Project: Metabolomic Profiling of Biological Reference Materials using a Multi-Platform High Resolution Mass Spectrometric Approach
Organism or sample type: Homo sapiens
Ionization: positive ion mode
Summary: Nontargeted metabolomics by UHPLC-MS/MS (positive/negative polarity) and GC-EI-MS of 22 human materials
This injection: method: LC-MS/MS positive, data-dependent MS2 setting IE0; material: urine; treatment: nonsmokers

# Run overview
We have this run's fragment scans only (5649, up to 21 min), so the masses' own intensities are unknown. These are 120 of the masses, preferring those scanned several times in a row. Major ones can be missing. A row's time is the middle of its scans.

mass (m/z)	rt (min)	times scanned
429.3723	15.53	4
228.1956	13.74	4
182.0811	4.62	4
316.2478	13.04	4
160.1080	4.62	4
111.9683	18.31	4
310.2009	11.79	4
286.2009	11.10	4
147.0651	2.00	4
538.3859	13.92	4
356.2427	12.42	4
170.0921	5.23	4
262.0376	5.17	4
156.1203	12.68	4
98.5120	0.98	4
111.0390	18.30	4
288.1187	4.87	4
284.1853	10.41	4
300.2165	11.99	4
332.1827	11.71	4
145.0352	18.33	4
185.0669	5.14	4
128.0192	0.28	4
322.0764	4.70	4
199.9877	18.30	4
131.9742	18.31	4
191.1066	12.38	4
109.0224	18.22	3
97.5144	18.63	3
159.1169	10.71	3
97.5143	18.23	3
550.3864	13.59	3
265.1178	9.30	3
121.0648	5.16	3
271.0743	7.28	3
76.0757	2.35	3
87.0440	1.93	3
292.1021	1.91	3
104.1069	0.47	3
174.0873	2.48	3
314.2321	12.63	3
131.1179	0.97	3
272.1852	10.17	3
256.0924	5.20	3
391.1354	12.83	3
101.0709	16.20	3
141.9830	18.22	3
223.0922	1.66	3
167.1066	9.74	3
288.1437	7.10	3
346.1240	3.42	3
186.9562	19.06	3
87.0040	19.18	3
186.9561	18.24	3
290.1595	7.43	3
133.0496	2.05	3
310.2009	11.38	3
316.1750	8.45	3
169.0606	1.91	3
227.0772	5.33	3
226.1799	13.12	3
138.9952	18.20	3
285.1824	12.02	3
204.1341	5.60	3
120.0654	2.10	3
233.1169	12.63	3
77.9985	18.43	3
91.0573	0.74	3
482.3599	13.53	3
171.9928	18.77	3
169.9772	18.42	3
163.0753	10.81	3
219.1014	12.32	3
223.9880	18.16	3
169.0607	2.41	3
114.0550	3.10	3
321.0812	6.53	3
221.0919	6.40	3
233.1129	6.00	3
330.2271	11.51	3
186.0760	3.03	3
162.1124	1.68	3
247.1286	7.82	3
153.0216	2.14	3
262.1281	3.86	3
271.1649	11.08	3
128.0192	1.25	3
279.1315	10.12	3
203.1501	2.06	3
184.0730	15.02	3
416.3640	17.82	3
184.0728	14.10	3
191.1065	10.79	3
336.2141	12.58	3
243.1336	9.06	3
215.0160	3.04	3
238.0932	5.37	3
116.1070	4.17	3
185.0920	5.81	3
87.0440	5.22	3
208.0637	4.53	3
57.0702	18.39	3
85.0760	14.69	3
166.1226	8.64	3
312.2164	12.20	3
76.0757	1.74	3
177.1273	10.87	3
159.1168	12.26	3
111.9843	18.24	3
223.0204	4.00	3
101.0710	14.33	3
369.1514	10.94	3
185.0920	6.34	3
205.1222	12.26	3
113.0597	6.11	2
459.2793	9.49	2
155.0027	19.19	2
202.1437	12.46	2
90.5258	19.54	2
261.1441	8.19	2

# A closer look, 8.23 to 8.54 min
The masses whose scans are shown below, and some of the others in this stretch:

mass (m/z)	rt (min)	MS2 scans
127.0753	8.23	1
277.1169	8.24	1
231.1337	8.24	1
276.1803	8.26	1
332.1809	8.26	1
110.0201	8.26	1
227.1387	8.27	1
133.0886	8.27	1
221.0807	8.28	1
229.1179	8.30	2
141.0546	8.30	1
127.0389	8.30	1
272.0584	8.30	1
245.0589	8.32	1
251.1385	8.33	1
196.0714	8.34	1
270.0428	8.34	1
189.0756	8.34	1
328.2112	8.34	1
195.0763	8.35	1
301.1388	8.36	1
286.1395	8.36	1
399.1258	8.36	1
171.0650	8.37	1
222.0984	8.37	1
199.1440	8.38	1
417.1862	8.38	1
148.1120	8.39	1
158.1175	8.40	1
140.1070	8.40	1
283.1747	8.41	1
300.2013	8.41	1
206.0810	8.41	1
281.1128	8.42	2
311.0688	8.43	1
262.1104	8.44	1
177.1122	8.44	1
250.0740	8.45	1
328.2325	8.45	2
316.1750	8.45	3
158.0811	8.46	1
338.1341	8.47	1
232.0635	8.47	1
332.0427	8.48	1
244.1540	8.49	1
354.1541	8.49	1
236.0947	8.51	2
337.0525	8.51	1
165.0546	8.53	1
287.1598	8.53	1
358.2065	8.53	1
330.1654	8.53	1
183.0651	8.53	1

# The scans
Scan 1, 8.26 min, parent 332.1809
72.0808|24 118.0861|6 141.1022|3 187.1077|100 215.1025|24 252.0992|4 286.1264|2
Assigned product ions: 215.1025 C9H15N2O4+, 187.1077 C8H15N2O3+, 118.0861 C5H12NO2+, 72.0808 C4H10N+. Tentatively Asp-Val-Val, CC(C)C(NC(=O)C(NC(=O)C(N)CC(=O)O)C(C)C)C(=O)O or a related isomer (C14H25N3O6, [M+H]+). Confidence 0.51.
Candidates for C14H25N3O6 [M+H]+, with the chance of each:
Asp-Val-Val, CC(C)C(NC(=O)C(NC(=O)C(N)CC(=O)O)C(C)C)C(=O)O (0.15)
Val-Asp-Val, CC(C)C(N)C(=O)NC(CC(=O)O)C(=O)NC(C(=O)O)C(C)C (0.03)
something else (0.82)

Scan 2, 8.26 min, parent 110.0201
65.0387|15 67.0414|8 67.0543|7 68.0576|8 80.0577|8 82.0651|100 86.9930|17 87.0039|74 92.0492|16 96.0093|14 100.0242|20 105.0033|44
Reads as inorganic or metal-containing ion. This scan alone may not settle the call. Confidence 0.90.

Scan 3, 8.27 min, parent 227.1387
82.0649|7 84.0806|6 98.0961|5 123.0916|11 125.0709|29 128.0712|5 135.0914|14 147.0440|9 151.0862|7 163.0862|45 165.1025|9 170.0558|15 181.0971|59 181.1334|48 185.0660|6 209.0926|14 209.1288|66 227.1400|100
Assigned ions: 209.1288 C11H17N2O2+, 181.1334 C10H17N2O+, 181.0971 C9H13N2O2+, 163.0862 C9H11N2O+. Likely formula C11H18N2O3 ([M+H]+, ion C11H19N2O3+). Confidence 0.85.

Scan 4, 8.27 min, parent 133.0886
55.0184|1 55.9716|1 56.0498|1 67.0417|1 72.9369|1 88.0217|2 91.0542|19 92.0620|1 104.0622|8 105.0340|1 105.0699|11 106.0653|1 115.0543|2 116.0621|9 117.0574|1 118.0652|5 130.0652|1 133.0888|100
Precursor loses NH3 to 116.0621. Small ions: 118.0652 C8H8N+, 106.0653 C7H8N+, 105.0699 C8H9+, 91.0542 C7H7+. Possible markers: 91.0542 (benzyl or tropylium).

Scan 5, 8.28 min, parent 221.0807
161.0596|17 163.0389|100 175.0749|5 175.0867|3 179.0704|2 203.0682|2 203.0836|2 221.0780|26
Precursor loses C2H4O2 to 161.0596. Assigned ions: 175.0749 C11H11O2+, 163.0389 C9H7O3+, 161.0596 C10H9O2+. [M+H]+ of C12H12O4; best candidate, uncertain: hispolon, CC(=O)C=C(O)C=Cc1ccc(O)c(O)c1. Confidence 0.52.
Candidates for C12H12O4 [M+H]+, with the chance of each:
hispolon, CC(=O)C=C(O)C=Cc1ccc(O)c(O)c1 (0.52)
CC(=O)C=C(O)c1ccc2c(c1)OCCO2 (0.04)
something else (0.44)

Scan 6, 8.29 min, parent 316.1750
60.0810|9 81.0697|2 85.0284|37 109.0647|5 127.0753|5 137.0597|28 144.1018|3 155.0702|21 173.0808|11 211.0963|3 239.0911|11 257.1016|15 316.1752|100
Peaks explained: 155.0702 C8H11O3+, 137.0597 C8H9O2+, 85.0284 C4H5O2+. CAR 8:2;O2, C15H25NO6, [M+H]+; acylcarnitine by its class-specific fragments.

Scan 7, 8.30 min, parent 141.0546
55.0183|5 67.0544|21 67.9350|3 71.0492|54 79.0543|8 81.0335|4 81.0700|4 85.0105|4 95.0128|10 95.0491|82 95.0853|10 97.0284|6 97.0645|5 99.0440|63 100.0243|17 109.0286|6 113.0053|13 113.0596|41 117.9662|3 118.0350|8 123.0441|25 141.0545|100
Fragments: 99.0440 C5H7O2+, 95.0491 C6H7O+. Ion formula C7H9O3+; adduct and structure open. Confidence 0.99.

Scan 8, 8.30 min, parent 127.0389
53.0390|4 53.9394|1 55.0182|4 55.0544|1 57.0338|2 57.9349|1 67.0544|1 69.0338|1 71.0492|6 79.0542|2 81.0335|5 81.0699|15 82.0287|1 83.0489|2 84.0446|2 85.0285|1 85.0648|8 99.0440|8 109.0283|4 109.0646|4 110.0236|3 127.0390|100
Precursor loses H2O to 109.0283, CO to 99.0440, CH2O2 to 81.0335, C2H2O3 to 53.0390. Assigned ions: 109.0283 C6H5O2+, 99.0440 C5H7O2+, 81.0335 C5H5O+, 71.0492 C4H7O+, 55.0182 C3H3O+, 53.0390 C4H5+. Ion formula C6H7O3+; adduct and structure open. Confidence 0.99.

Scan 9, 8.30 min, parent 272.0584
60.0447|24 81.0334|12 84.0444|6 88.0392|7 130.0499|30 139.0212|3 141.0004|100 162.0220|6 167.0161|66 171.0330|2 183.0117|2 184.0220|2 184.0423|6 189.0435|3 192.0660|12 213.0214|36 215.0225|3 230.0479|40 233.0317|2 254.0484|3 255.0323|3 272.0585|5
Assigned ions: 230.0479 C9H12NO4S+, 213.0214 C9H9O4S+, 167.0161 C8H7O2S+, 141.0004 C6H5O2S+, 130.0499 C5H8NO3+, 60.0447 C2H6NO+. Formula only (level 4): C11H13NO5S, [M+H]+.

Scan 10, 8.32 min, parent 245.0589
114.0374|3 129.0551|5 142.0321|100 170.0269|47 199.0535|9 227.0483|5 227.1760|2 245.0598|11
Likely formula C9H12N2O4S ([M+H]+, ion C9H13N2O4S+). Confidence 0.98. Likely class: Carboxylic acids and derivatives.
Candidates for C9H12N2O4S [M+H]+, with the chance of each:
O=C(O)CNC(=O)C1CSC2CCC(=O)N21 (in silico) (0.13)
Cc1sc(=O)n(CC(=O)NCC(=O)O)c1C (0.06)
something else (0.81)

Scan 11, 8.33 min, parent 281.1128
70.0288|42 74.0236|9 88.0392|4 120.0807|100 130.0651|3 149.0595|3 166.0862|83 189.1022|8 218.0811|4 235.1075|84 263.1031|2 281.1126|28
Fragments: 235.1075 C12H15N2O3+, 166.0862 C9H12NO2+, 120.0807 C8H10N+. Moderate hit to Asp-Phe, C(Cc1ccccc1)(N=C(O)C(N)CC(=O)O)C(=O)O; C13H16N2O5 as [M+H]+. The formula is firmer than the structure.

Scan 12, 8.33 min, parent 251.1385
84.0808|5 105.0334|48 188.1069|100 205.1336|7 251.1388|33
Assigned product ions: 205.1336 C12H17N2O+, 188.1069 C12H14NO+, 105.0334 C7H5O+. Likely 2-amino-6-(phenylformamido)hexanoic acid, NC(CCCCNC(=O)c1ccccc1)C(=O)O (C13H18N2O3, [M+H]+). Confidence 0.75.
Candidates for C13H18N2O3 [M+H]+, with the chance of each:
2-amino-6-(phenylformamido)hexanoic acid, NC(CCCCNC(=O)c1ccccc1)C(=O)O (0.75)
something else (0.25)

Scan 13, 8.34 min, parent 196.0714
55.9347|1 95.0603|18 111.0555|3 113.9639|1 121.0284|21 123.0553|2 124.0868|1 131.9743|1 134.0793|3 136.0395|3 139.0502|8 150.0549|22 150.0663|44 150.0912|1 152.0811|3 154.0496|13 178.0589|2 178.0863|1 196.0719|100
Assigned product ions: 150.0663 C7H8N3O+, 121.0284 C7H5O2+, 95.0603 C5H7N2+. Likely formula C8H9N3O3 ([M+H]+, ion C8H10N3O3+). Confidence 0.92.
Candidates for C8H9N3O3 [M+H]+, with the chance of each:
2-[(2-methylpyrimidine-4-carbonyl)amino]acetic acid, Cc1nccc(C(=O)NCC(=O)O)n1 (0.36)
Cc1cncc(C(=O)NCC(=O)O)n1 (in silico) (0.08)
2-[(5-methylpyrazine-2-carbonyl)amino]acetic acid, Cc1cnc(C(=O)NCC(=O)O)cn1 (0.05)
something else (0.51)

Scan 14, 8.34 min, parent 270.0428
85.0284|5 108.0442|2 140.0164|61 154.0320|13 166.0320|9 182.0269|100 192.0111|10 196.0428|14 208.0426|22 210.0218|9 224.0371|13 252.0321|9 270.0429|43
Precursor loses CH2O2 to 224.0371, C2H2O3 to 196.0428. [M+H]+ of C11H11NO5S; best candidate, uncertain: 3-(5-acetamido-2-hydroxyphenyl)sulfanyl-2-oxopropanoic acid, CC(=O)Nc1ccc(O)c(SCC(=O)C(=O)O)c1. Confidence 0.52.
Candidates for C11H11NO5S [M+H]+, with the chance of each:
3-(5-acetamido-2-hydroxyphenyl)sulfanyl-2-oxopropanoic acid, CC(=O)Nc1ccc(O)c(SCC(=O)C(=O)O)c1 (0.52)
something else (0.48)

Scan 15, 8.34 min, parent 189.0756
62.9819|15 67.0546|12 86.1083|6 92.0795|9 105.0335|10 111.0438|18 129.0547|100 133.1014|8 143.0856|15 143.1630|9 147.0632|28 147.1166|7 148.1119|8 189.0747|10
Assigned product ions: 129.0547 C6H9O3+, 111.0438 C6H7O2+, 105.0335 C7H5O+, 67.0546 C5H7+. Ion formula C8H13O5+; adduct and structure open. Confidence 0.98.

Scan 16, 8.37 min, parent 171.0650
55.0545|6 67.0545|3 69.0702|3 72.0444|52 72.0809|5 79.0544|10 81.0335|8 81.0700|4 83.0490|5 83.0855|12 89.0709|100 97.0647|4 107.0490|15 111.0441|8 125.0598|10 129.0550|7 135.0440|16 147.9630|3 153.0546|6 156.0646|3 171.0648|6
Precursor loses 2 H2O to 135.0440, CH2O2 to 125.0598, CH2O2 + H2O to 107.0490. Peaks explained: 135.0440 C8H7O2+, 125.0598 C7H9O2+, 107.0490 C7H7O+, 83.0855 C6H11+, 81.0335 C5H5O+, 79.0544 C6H7+. Likely formula C8H10O4 ([M+H]+, ion C8H11O4+).

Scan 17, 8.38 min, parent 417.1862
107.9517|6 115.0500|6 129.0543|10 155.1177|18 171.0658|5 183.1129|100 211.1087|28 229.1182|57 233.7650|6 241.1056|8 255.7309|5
Small ions: 155.1177 C8H15N2O+, 129.0543 C6H9O3+, 115.0500 C4H7N2O2+.

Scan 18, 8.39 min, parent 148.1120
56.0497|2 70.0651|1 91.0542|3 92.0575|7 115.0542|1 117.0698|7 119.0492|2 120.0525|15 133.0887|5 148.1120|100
Precursor loses CH5N to 117.0698. Assigned product ions: 117.0698 C9H9+, 91.0542 C7H7+, 70.0651 C4H8N+, 56.0497 C3H6N+. Ion formula C10H14N+; adduct and structure open.

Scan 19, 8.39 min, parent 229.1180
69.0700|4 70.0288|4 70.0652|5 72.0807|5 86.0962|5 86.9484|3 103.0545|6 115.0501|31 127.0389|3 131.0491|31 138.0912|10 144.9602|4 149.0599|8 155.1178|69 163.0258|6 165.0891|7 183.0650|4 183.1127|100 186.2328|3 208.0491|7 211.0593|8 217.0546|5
Precursor loses CH2O2 to 183.1127, C2H2O3 to 155.1178. Fragment formulas: 183.1127 C9H15N2O2+, 155.1178 C8H15N2O+. Likely formula C10H16N2O4 ([M+H]+, ion C10H17N2O4+). Confidence 0.77. Likely class: Carboxylic acids and derivatives.

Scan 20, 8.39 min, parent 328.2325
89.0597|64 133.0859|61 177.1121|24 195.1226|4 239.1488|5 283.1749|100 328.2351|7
Precursor loses C2H7N to 283.1749. Assigned product ions: 283.1749 C12H27O7+, 89.0597 C4H9O2+. [M+NH4]+ of C14H30O7; best candidate, uncertain: CCOCCOCCOCCOCCOCCOCCO. Confidence 0.63.
Candidates for C14H30O7 [M+NH4]+, with the chance of each:
CCOCCOCCOCCOCCOCCOCCO (0.63)
something else (0.37)

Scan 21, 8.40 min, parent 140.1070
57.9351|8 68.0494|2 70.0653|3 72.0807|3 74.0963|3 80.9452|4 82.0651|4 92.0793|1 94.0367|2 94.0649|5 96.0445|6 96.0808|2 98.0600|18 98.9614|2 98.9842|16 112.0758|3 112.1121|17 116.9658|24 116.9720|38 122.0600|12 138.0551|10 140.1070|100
Precursor loses CO to 112.1121, C3H6 to 98.0600, C2H6O to 94.0649. Peaks explained: 112.1121 C7H14N+, 98.0600 C5H8NO+, 96.0445 C5H6NO+. Tentative composition C8H14NO+.

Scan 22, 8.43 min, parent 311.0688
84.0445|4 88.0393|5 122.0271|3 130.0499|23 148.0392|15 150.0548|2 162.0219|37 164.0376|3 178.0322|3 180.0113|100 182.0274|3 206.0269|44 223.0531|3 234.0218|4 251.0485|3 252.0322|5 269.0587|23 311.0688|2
Precursor loses C2H2O to 269.0587. Formula candidates: C13H15N2O5S+, score 0.56. The first would be C13H14N2O5S as [M+H]+. Assuming C13H15N2O5S+: fragments: 206.0269 C10H8NO2S+, 180.0113 C8H6NO2S+.

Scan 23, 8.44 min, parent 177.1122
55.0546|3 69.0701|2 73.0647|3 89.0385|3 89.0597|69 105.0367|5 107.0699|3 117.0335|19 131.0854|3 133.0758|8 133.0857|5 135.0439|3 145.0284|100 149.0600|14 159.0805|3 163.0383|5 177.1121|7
Ion formula C8H17O4+; adduct and structure open.

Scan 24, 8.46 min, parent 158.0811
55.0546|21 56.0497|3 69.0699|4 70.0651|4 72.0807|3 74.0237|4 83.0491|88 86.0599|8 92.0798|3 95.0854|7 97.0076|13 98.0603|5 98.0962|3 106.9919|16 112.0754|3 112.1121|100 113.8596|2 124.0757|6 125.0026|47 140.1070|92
Precursor loses C2H5NO2 to 83.0491. Ion formula C7H12NO3+; adduct and structure open. This scan alone may not settle the call. Some main peaks are unassigned, so the spectrum may be mixed.

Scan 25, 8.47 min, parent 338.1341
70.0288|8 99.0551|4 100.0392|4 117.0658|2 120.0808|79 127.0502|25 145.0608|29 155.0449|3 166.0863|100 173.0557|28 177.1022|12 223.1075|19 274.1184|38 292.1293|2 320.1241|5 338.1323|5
Precursor loses CH2O2 + H2O to 274.1184. Assigned ions: 274.1184 C14H16N3O3+, 166.0863 C9H12NO2+, 120.0808 C8H10N+. Tentatively Asp-Gly-Phe, NC(CC(=O)O)C(=O)NCC(=O)NC(Cc1ccccc1)C(=O)O or a related isomer (C15H19N3O6, [M+H]+). Confidence 0.51.
Candidates for C15H19N3O6 [M+H]+, with the chance of each:
Asp-Gly-Phe, NC(CC(=O)O)C(=O)NCC(=O)NC(Cc1ccccc1)C(=O)O (0.22)
something else (0.78)

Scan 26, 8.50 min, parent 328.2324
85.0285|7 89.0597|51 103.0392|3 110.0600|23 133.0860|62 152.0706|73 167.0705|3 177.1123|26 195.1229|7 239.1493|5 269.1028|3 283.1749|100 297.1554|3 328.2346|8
Precursor loses C2H7N to 283.1749. Tentative composition C14H34NO7+. This scan alone may not settle the call. Confidence 0.86.

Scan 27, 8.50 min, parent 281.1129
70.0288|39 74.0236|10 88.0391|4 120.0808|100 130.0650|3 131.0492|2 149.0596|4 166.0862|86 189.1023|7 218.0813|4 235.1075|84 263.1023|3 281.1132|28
Precursor loses CH2O2 to 235.1075. Assigned ions: 166.0862 C9H12NO2+, 120.0808 C8H10N+. [M+H]+ of C13H16N2O5; best candidate, uncertain: beta-aspartyl-phenylalanine, NC(CC(=O)NC(Cc1ccccc1)C(=O)O)C(=O)O. Confidence 0.62.
Candidates for C13H16N2O5 [M+H]+, with the chance of each:
beta-aspartyl-phenylalanine, NC(CC(=O)NC(Cc1ccccc1)C(=O)O)C(=O)O (0.62)
Asp-Phe, NC(CC(=O)O)C(=O)NC(Cc1ccccc1)C(=O)O (0.05)
something else (0.33)

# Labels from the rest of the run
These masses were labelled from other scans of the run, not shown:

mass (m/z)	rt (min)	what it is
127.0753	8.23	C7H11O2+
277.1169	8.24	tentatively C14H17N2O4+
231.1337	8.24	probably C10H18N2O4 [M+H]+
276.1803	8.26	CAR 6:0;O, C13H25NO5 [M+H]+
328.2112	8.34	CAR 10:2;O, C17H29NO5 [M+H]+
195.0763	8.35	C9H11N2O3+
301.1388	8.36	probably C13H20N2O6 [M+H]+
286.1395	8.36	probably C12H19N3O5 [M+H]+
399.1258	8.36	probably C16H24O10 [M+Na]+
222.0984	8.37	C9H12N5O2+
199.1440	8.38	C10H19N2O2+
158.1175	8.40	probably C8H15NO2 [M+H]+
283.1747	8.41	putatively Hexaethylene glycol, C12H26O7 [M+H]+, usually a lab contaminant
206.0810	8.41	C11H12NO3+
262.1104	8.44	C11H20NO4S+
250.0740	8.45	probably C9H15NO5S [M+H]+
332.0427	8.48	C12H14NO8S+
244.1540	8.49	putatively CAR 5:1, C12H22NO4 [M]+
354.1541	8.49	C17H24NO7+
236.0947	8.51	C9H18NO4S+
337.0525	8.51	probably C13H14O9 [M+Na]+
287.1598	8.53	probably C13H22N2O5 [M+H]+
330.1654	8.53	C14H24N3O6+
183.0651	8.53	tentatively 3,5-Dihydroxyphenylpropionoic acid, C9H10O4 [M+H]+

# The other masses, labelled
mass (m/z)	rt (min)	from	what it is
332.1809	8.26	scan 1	tentatively Asp-Val-Val or an isomer, C14H25N3O6 [M+H]+
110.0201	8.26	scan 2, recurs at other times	probably an inorganic or metal-containing ion (perhaps background, or a peak's tail)
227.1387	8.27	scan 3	probably C11H18N2O3 [M+H]+
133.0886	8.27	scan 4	unlabelled
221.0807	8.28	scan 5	tentatively hispolon, C12H12O4 [M+H]+
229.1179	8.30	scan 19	probably C10H16N2O4 [M+H]+
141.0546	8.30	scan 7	C7H9O3+
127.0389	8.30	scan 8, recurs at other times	C6H7O3+ (perhaps background, or a peak's tail)
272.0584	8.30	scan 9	probably C11H13NO5S [M+H]+
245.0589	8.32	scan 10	probably C9H12N2O4S [M+H]+
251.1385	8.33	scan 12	likely 2-amino-6-(phenylformamido)hexanoic acid, C13H18N2O3 [M+H]+
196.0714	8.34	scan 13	probably C8H9N3O3 [M+H]+
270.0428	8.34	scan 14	tentatively 3-(5-acetamido-2-hydroxyphenyl)sulfanyl-2-oxopropanoic acid, C11H11NO5S [M+H]+
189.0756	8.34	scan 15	C8H13O5+
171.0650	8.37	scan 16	probably C8H10O4 [M+H]+
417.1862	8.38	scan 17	unlabelled
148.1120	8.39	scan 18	probably C10H14N+
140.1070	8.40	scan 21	tentatively C8H14NO+
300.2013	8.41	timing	probably [M+NH4]+ of the molecule that gives 283.1747 (putatively Hexaethylene glycol), usually a lab contaminant
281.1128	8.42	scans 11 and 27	tentatively Asp-Phe or an isomer, C13H16N2O5 [M+H]+
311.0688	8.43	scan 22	unlabelled
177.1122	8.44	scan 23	probably C8H17O4+
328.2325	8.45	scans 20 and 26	tentatively CCOCCOCCOCCOCCOCCOCCO, C14H30O7 [M+NH4]+, usually a lab contaminant
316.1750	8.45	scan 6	CAR 8:2;O2, C15H25NO6 [M+H]+
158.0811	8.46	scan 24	probably C7H12NO3+ (the spectrum may be mixed)
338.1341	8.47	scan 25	tentatively Asp-Gly-Phe or an isomer, C15H19N3O6 [M+H]+
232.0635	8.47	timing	probably [M+H-H2O]+ of the molecule that gives 250.0740 (C9H15NO5S)
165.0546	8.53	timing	probably [M+H-H2O]+ of the molecule that gives 183.0651 (tentatively 3,5-Dihydroxyphenylpropionoic acid)
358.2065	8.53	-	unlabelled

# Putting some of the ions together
- At 8.41 min, 2 masses probably come from one molecule, putatively Hexaethylene glycol (C12H26O7), usually a lab contaminant: 283.1747 [M+H]+ and 300.2013 [M+NH4]+.
- At 8.45 min, 2 masses probably come from one molecule, C9H15NO5S: 250.0740 [M+H]+ and 232.0635 [M+H-H2O]+.
- At 8.53 min, 2 masses probably come from one molecule, tentatively 3,5-Dihydroxyphenylpropionoic acid (C9H10O4): 183.0651 [M+H]+ and 165.0546 [M+H-H2O]+.